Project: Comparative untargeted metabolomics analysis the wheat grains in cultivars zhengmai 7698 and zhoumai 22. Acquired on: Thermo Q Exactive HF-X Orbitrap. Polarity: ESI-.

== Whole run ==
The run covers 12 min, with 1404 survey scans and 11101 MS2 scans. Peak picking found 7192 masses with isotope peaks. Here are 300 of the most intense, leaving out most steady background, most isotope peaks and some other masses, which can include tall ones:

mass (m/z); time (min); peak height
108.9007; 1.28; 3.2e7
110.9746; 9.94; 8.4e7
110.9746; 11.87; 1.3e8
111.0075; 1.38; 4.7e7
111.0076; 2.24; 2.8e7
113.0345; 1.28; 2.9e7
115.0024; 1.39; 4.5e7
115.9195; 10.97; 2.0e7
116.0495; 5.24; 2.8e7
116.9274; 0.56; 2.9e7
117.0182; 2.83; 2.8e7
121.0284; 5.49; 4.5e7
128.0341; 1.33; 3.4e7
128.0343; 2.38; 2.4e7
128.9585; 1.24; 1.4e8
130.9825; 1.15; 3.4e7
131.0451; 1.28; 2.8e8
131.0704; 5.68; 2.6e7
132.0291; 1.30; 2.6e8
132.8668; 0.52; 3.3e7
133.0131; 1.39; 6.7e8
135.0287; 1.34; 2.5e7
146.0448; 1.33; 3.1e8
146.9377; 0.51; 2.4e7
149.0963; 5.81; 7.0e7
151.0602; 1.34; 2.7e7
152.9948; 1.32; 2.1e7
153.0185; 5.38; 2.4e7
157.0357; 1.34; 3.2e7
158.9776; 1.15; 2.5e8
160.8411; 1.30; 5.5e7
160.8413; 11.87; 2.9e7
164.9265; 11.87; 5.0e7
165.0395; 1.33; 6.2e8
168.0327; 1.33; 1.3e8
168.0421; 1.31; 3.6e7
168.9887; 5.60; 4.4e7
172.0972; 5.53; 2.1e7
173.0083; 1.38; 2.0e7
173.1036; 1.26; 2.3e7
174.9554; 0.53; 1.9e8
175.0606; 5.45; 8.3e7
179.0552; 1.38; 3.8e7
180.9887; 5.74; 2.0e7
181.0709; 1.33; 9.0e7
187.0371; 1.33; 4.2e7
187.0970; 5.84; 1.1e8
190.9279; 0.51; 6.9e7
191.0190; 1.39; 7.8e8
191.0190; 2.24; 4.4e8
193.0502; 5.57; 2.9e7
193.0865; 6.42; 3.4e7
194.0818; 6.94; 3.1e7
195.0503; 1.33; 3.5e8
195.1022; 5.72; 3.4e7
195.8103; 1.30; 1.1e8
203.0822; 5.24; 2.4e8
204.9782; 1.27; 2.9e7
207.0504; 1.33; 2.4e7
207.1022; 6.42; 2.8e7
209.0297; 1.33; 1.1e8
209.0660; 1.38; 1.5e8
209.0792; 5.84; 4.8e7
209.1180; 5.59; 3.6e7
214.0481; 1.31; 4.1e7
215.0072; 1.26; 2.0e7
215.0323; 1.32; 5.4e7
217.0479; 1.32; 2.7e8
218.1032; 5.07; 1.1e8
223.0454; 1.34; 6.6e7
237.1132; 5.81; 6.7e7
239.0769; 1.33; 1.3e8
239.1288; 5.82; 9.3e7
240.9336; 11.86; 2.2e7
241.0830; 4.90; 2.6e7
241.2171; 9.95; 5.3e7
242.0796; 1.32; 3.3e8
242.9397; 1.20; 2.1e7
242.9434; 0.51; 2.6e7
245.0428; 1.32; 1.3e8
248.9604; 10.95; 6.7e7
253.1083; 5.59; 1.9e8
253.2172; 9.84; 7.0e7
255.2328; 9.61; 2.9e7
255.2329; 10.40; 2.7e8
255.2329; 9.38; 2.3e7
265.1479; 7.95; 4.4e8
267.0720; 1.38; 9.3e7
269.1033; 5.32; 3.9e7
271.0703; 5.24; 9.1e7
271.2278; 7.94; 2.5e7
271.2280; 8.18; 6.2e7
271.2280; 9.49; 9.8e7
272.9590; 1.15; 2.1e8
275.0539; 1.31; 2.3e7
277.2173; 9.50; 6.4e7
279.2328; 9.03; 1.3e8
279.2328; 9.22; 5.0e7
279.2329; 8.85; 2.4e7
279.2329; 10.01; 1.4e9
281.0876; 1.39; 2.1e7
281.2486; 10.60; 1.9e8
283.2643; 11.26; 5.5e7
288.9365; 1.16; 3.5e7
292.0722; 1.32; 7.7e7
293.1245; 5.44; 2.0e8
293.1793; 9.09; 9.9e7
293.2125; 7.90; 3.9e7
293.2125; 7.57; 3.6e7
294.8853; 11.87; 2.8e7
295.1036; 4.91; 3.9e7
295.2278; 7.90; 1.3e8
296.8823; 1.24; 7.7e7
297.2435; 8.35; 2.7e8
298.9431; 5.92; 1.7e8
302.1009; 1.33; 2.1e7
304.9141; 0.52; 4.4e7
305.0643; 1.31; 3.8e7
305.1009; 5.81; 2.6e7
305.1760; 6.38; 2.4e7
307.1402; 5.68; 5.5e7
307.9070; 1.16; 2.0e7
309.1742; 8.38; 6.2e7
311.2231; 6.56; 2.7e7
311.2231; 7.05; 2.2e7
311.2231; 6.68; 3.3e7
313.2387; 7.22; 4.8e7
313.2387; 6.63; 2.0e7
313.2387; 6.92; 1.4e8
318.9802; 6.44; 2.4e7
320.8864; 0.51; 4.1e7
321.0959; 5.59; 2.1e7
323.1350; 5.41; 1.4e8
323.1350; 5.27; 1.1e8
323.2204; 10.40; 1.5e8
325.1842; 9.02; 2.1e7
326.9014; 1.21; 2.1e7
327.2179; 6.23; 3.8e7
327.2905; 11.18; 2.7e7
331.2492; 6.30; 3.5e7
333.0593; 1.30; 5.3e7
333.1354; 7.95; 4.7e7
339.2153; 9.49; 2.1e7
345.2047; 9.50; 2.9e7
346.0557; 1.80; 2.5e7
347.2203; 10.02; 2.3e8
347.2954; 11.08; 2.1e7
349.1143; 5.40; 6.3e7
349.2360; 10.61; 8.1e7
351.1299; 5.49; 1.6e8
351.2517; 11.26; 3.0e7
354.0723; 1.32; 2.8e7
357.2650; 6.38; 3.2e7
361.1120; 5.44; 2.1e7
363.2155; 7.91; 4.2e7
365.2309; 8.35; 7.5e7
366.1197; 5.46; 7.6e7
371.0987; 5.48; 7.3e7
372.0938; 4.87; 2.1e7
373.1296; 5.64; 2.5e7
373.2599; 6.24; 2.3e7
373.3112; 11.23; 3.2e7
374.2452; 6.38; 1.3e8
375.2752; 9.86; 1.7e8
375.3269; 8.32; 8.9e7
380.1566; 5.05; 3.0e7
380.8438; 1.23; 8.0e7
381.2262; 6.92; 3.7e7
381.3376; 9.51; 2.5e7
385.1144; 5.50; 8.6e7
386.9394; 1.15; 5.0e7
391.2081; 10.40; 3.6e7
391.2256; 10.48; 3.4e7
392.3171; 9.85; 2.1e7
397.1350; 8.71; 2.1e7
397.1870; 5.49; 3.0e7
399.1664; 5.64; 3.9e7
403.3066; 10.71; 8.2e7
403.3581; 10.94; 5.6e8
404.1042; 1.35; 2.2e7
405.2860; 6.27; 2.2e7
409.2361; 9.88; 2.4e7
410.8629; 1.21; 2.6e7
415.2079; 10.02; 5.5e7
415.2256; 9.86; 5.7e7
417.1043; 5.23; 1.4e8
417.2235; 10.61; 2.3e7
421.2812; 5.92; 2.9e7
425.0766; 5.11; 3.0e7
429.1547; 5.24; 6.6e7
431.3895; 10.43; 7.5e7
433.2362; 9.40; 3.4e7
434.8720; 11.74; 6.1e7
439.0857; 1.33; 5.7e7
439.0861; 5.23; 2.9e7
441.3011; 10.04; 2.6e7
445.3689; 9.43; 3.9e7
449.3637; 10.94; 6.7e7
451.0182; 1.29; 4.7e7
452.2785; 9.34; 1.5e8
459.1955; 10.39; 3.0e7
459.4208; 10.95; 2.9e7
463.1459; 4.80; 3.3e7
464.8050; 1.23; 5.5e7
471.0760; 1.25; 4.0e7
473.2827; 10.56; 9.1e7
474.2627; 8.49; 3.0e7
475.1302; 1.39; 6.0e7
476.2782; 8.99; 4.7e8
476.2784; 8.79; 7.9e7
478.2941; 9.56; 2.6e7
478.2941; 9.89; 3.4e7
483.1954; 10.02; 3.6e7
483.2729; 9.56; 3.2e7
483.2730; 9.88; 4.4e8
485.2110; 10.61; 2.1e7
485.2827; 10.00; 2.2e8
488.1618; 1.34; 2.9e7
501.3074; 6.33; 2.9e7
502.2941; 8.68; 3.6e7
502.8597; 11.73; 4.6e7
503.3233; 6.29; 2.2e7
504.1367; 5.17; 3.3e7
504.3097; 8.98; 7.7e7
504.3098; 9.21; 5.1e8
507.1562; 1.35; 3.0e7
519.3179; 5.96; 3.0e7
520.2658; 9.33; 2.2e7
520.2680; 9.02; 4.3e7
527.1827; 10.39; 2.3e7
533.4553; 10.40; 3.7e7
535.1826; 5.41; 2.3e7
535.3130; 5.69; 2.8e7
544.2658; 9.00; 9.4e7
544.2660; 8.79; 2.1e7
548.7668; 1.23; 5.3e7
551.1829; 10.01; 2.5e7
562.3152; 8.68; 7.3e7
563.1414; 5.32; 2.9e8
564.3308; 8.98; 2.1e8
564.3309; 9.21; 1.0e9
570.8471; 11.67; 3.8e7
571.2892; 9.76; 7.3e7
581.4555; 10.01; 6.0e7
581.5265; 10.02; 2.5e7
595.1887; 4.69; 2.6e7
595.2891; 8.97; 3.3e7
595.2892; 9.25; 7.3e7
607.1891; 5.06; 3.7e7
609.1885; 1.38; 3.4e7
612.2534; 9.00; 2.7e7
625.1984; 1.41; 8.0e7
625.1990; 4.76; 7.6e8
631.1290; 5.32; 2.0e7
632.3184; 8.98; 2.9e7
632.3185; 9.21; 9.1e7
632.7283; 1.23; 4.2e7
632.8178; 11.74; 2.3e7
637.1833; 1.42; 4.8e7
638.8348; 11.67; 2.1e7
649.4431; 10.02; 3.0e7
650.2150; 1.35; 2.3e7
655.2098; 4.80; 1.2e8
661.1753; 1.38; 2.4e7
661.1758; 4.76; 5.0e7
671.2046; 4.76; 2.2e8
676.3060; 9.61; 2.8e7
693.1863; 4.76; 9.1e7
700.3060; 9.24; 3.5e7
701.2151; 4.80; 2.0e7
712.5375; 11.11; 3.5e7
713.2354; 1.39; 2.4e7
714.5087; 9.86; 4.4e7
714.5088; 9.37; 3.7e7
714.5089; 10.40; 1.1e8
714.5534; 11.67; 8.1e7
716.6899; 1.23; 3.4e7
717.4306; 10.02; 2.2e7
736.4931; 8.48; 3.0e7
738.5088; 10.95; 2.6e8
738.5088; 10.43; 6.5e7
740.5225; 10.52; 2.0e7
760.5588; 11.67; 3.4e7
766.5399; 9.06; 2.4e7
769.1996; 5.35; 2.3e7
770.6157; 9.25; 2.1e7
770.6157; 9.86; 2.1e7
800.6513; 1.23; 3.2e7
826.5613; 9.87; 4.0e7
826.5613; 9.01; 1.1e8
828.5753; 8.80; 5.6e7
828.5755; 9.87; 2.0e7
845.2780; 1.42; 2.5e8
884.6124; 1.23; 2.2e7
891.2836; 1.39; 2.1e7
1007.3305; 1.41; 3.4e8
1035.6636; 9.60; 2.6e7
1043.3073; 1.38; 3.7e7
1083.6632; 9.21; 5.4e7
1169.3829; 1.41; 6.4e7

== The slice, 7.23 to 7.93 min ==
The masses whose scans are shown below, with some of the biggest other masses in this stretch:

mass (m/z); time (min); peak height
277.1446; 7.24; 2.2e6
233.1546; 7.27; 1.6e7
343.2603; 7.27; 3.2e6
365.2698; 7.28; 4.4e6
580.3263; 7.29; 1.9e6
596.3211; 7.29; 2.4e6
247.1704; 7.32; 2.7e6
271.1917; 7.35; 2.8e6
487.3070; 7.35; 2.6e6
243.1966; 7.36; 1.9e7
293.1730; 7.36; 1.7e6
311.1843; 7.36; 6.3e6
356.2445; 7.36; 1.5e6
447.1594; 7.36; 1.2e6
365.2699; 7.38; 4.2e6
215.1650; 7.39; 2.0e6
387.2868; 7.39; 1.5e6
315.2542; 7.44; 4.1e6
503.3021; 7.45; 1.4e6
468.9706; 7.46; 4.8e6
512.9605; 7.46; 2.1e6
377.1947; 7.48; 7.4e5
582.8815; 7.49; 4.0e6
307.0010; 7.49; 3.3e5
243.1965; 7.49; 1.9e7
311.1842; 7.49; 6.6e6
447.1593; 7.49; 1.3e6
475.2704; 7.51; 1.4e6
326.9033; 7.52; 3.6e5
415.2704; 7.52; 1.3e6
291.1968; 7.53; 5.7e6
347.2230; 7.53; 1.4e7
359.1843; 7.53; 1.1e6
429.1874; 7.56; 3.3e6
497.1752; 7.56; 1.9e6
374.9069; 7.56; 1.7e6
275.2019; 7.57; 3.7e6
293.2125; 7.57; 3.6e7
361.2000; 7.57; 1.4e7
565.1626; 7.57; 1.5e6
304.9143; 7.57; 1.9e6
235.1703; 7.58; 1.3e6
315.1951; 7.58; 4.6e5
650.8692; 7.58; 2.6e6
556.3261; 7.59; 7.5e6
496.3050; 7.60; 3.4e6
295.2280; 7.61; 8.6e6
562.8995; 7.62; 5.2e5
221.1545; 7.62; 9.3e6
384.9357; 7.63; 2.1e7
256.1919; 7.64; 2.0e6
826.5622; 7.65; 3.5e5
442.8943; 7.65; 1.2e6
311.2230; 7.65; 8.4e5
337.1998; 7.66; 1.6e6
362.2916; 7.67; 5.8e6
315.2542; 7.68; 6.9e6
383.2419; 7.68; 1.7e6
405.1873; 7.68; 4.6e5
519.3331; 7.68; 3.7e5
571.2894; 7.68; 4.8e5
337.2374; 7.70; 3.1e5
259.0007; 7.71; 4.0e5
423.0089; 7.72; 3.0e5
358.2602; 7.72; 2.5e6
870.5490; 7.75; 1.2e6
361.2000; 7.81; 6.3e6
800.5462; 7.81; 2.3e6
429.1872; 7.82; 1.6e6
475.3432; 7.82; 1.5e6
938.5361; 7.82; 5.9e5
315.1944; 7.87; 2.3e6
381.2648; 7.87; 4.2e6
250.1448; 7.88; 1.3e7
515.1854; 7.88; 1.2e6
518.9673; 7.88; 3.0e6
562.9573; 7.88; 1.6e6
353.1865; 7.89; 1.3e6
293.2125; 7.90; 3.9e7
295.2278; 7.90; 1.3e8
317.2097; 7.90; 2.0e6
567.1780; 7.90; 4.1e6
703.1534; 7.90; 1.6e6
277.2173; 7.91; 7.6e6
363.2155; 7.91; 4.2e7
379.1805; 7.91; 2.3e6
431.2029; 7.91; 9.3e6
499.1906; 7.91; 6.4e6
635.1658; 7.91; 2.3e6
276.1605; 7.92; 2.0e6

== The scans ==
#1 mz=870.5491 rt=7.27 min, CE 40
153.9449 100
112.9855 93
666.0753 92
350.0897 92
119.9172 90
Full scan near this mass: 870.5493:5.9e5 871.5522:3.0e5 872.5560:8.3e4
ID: Best ion formula, uncertain: C46H81NO12P-. This scan alone may not settle the call. Much of the strong signal is not assigned to this ion.

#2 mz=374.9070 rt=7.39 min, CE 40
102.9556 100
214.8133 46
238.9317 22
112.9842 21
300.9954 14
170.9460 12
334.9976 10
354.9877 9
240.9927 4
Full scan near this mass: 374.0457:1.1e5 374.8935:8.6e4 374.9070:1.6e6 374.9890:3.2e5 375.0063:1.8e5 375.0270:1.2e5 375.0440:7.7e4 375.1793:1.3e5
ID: Likely salt cluster ion: C5H5O10ClNa5-. This scan alone may not settle the call.

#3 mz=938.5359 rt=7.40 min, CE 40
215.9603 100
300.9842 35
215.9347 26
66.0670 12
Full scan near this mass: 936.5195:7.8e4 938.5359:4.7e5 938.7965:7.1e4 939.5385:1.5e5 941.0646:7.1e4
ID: Best ion formula, uncertain: C47H82NNaO14P-. This ion alone may not settle the call.

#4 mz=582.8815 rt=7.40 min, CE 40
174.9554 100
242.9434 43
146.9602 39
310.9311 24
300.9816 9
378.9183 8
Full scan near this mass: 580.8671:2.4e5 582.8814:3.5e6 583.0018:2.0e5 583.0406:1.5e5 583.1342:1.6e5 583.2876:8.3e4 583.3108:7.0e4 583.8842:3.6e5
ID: Likely inorganic or metal-containing ion.

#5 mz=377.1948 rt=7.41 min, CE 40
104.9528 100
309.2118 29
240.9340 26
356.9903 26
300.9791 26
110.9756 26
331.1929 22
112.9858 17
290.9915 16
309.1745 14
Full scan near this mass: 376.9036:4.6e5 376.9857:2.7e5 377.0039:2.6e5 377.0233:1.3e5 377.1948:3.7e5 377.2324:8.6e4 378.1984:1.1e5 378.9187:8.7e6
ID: Best ion formula, uncertain: C19H30NaO6-. This ion alone may not settle the call. Much of the strong signal is not assigned to this ion. The spectrum may be mixed.

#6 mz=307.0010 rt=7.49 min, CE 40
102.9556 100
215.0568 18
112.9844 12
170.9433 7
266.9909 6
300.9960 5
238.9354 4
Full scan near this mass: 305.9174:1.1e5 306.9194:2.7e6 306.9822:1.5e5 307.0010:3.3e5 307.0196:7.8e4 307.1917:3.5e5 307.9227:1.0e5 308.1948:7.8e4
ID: Likely inorganic or metal-containing ion. The spectrum may be mixed.

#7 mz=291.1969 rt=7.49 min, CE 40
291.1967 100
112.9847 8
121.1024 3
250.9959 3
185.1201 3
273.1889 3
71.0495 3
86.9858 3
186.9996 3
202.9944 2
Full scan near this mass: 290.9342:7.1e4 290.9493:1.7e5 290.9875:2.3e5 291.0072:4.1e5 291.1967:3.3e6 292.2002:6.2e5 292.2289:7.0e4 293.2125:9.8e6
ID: No confident formula. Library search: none.

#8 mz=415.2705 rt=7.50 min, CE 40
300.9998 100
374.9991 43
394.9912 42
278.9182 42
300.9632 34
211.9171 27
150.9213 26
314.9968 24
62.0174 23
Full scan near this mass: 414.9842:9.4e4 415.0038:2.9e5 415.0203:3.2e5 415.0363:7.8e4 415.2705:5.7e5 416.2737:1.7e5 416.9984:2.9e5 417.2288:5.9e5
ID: Best ion formula, uncertain: C22H39O7-. This scan alone may not settle the call. Much of the strong signal is not assigned to this ion. The spectrum may be mixed.

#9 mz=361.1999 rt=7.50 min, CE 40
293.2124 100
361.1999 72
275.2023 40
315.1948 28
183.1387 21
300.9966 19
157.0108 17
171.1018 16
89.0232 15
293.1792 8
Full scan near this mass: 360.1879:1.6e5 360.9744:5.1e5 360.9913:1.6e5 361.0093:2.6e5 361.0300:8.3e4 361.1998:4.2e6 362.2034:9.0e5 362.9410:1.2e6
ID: No confident formula. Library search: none.

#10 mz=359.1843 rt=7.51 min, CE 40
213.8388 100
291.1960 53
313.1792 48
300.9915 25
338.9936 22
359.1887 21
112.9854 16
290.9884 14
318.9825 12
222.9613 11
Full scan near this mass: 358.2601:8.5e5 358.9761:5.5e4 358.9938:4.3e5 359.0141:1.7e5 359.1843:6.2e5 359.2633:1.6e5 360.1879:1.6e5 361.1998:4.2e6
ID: Best ion formula, uncertain: C19H28NaO5-. This ion alone may not settle the call. The spectrum may be mixed.

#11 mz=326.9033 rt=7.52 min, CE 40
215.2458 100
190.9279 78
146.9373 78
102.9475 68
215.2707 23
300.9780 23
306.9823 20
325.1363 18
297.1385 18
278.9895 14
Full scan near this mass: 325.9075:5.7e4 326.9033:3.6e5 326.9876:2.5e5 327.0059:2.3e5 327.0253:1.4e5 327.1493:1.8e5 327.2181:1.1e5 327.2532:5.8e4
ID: Likely inorganic or metal-containing ion. This scan alone may not settle the call. The spectrum may be mixed.

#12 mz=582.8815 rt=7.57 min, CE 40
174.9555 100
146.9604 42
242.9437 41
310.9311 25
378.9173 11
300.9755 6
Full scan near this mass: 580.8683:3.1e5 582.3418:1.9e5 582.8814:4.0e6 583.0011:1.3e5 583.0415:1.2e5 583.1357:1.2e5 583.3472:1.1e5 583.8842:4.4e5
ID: Likely inorganic or metal-containing ion.

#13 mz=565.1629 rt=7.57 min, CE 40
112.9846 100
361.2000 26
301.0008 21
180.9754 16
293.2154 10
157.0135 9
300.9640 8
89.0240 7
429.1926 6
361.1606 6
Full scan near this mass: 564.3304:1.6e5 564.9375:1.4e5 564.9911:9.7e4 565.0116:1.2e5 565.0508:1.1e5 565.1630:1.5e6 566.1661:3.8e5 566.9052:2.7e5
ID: No confident formula. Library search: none.

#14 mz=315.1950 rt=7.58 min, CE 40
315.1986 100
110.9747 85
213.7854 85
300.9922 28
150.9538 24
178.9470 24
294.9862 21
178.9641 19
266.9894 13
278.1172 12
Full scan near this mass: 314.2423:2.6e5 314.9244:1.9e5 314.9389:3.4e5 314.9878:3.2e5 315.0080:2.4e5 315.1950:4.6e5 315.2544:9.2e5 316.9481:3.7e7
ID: Best ion formula, uncertain: C18H28NaO3-. This ion alone may not settle the call. The spectrum may be mixed.

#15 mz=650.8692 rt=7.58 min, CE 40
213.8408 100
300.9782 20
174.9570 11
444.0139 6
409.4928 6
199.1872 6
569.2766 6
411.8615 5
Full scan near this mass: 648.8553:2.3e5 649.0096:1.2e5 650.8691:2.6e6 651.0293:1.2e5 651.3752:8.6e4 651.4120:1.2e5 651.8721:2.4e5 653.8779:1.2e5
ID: Likely inorganic or metal-containing ion.

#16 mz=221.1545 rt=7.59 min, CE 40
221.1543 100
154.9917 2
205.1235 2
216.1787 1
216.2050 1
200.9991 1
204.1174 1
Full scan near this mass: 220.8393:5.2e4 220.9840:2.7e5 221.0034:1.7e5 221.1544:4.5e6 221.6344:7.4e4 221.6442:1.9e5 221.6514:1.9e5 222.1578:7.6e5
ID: Best ion formula, uncertain: C14H21O2-. This scan alone may not settle the call.

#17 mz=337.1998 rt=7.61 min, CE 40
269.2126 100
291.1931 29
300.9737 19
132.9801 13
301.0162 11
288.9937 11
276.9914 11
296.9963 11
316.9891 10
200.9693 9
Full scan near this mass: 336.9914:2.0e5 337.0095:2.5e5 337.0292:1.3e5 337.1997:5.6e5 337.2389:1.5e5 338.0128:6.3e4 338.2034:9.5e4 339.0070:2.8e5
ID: Best ion formula, uncertain: C17H30NaO5-. This ion alone may not settle the call. The spectrum may be mixed.

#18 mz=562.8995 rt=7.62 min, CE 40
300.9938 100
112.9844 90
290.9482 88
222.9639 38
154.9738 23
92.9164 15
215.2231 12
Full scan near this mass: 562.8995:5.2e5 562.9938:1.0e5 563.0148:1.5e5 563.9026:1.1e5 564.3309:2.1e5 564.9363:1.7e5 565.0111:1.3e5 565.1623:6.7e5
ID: Likely inorganic or metal-containing ion.

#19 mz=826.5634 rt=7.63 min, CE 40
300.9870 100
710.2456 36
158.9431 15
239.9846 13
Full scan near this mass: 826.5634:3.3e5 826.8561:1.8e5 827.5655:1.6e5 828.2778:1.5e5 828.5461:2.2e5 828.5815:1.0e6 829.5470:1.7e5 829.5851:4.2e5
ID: Best ion formula, uncertain: C45H81NO10P-. This scan alone may not settle the call.

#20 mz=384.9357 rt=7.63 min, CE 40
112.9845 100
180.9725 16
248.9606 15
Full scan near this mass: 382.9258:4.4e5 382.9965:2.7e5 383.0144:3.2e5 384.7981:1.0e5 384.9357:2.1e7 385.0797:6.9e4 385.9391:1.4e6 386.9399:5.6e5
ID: Likely salt cluster ion: C6O6F9Na2-.

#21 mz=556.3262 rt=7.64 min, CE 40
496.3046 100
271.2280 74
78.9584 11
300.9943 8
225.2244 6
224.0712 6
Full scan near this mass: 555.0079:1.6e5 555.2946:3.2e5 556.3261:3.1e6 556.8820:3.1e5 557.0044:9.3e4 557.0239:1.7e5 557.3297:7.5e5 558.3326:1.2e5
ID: Best ion formula, uncertain: C25H51NO10P-. This ion alone may not settle the call.

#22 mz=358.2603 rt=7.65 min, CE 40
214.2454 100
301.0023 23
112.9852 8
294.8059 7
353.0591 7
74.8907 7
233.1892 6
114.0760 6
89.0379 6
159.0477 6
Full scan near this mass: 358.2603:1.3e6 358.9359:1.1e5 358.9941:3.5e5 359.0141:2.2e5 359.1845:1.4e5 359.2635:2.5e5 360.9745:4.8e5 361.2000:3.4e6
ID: Best ion formula, uncertain: C19H36NO5-. Much of the strong signal is not assigned to this ion.

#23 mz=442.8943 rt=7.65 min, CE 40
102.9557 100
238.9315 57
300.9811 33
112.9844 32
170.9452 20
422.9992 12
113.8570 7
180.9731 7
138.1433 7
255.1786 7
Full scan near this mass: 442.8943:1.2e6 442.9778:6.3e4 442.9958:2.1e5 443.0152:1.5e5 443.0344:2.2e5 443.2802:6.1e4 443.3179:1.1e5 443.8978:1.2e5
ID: Likely inorganic or metal-containing ion.

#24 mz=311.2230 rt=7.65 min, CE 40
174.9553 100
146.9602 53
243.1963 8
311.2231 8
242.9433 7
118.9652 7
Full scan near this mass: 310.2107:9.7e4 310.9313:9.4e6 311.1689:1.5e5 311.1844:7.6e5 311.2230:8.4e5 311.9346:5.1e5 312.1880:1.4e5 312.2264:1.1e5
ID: Composition C18H31O4-; not identified further. This ion alone may not settle the call. Much of the strong signal is not assigned to this ion. The spectrum may be mixed.

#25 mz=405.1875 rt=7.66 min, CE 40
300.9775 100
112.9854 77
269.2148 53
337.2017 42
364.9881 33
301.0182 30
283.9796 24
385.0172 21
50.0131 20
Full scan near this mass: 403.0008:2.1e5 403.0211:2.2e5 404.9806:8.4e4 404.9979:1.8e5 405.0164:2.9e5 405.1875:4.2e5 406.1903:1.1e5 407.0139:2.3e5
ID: Best ion formula, uncertain: C20H28F3O5-. This ion alone may not settle the call. Much of the strong signal is not assigned to this ion. The spectrum may be mixed.

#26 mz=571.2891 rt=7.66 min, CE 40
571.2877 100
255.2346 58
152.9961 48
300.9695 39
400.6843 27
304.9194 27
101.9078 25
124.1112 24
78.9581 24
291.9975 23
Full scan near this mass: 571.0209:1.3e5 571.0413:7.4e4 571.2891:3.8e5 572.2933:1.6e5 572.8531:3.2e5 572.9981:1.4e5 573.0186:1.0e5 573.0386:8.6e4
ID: Best ion formula, uncertain: C25H48O12P-.

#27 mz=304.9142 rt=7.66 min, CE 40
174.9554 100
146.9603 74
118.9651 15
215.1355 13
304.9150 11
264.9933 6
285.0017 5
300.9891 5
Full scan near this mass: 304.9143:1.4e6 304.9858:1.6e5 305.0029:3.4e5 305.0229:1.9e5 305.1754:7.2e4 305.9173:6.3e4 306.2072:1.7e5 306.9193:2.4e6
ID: Likely inorganic or metal-containing ion.

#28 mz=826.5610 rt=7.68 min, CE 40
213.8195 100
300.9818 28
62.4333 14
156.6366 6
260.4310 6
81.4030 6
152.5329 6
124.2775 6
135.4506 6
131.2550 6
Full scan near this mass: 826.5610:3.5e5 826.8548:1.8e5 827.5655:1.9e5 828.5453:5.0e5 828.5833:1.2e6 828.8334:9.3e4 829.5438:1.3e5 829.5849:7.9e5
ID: Best ion formula, uncertain: C45H81NO10P-. This scan alone may not settle the call. Much of the strong signal is not assigned to this ion.

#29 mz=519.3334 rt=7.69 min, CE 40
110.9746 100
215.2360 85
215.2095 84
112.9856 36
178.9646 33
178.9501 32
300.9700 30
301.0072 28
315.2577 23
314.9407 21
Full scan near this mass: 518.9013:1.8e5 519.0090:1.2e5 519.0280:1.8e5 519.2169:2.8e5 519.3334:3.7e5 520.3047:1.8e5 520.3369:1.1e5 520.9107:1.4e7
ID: Best ion formula, uncertain: C30H47O7-. This ion alone may not settle the call. Much of the strong signal is not assigned to this ion. The spectrum may be mixed.

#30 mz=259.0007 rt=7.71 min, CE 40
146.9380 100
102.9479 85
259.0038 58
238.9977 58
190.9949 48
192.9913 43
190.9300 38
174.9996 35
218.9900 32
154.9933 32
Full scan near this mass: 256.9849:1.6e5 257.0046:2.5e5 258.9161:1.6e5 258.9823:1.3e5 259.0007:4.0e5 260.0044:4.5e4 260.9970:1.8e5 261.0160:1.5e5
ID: Likely copper adduct ion: CuC6H11N3O3Na-.

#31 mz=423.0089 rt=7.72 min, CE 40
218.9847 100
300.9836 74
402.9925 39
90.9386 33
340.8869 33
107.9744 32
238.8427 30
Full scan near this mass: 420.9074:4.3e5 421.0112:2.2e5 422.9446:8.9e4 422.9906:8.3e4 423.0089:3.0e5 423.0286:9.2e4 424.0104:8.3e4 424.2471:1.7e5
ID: Likely inorganic or metal-containing ion.

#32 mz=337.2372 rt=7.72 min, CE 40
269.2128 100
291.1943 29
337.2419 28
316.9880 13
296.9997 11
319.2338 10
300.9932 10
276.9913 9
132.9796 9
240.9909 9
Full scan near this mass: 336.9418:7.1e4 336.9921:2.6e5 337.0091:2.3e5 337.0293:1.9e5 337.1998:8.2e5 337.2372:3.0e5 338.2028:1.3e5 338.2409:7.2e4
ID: Best ion formula, uncertain: C18H34NaO4-. This ion alone may not settle the call. The spectrum may be mixed.

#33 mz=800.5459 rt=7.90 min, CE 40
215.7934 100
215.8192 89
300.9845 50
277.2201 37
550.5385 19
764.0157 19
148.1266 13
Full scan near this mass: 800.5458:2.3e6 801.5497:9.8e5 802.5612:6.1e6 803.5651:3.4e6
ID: Best ion formula, uncertain: C43H79NO10P-. Much of the strong signal is not assigned to this ion.

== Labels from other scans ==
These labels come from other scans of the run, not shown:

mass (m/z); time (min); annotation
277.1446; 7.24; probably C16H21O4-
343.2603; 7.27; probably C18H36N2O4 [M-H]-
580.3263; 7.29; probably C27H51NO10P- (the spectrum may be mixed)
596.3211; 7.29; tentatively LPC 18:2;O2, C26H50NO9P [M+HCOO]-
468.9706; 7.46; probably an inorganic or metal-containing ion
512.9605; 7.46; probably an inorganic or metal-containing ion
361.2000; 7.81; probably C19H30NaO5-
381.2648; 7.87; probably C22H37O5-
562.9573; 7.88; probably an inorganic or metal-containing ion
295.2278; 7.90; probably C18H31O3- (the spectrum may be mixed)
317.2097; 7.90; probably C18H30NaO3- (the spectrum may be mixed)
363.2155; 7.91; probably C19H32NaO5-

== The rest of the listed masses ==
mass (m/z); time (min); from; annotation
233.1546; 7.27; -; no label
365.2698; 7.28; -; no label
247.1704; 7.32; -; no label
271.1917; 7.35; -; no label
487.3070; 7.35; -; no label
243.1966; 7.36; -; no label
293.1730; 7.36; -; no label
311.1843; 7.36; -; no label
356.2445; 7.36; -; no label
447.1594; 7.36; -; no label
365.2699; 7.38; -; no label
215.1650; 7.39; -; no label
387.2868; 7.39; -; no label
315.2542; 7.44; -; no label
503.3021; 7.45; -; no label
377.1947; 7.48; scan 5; tentatively C19H30NaO6- (the spectrum may be mixed)
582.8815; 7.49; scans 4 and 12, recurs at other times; probably an inorganic or metal-containing ion (perhaps background, or a peak's tail)
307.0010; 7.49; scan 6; probably an inorganic or metal-containing ion
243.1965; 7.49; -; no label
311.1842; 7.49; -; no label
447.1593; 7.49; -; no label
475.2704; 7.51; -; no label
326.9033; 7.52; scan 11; probably an inorganic or metal-containing ion
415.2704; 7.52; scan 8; tentatively C22H39O7- (the spectrum may be mixed)
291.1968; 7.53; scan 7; no label
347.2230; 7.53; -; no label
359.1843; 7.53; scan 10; tentatively C19H28NaO5- (the spectrum may be mixed)
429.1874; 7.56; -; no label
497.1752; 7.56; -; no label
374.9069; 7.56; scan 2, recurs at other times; probably a salt cluster ion (perhaps background, or a peak's tail)
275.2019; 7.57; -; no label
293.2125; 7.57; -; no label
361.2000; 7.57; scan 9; no label
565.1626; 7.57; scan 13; no label
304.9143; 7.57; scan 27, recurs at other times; probably an inorganic or metal-containing ion (perhaps background, or a peak's tail)
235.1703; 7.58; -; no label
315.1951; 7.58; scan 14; tentatively C18H28NaO3- (the spectrum may be mixed)
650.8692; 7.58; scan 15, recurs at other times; probably an inorganic or metal-containing ion (perhaps background, or a peak's tail)
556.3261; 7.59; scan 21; tentatively C25H51NO10P-
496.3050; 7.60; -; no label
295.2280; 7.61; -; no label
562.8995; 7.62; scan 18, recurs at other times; probably an inorganic or metal-containing ion (perhaps background, or a peak's tail)
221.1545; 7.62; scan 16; tentatively C14H21O2-
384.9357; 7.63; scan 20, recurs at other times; probably a salt cluster ion (perhaps background, or a peak's tail)
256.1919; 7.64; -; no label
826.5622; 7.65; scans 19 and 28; tentatively C45H81NO10P-
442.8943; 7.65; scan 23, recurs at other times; probably an inorganic or metal-containing ion (perhaps background, or a peak's tail)
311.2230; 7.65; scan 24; probably C18H31O4- (the spectrum may be mixed)
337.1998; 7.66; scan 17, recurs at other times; tentatively C17H30NaO5- (the spectrum may be mixed) (perhaps background, or a peak's tail)
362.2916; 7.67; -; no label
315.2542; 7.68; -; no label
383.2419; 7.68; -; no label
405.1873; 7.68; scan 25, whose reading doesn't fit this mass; no label
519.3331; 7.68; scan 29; tentatively C30H47O7- (the spectrum may be mixed)
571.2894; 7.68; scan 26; tentatively C25H48O12P-
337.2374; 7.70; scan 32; tentatively C18H34NaO4- (the spectrum may be mixed)
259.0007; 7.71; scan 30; probably a copper adduct ion
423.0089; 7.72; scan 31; probably an inorganic or metal-containing ion
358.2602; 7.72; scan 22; tentatively C19H36NO5- (the spectrum may be mixed)
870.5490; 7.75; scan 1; tentatively C46H81NO12P- (the spectrum may be mixed)
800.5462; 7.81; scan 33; tentatively C43H79NO10P- (the spectrum may be mixed)
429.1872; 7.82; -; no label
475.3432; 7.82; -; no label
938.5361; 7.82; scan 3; tentatively C47H82NNaO14P-
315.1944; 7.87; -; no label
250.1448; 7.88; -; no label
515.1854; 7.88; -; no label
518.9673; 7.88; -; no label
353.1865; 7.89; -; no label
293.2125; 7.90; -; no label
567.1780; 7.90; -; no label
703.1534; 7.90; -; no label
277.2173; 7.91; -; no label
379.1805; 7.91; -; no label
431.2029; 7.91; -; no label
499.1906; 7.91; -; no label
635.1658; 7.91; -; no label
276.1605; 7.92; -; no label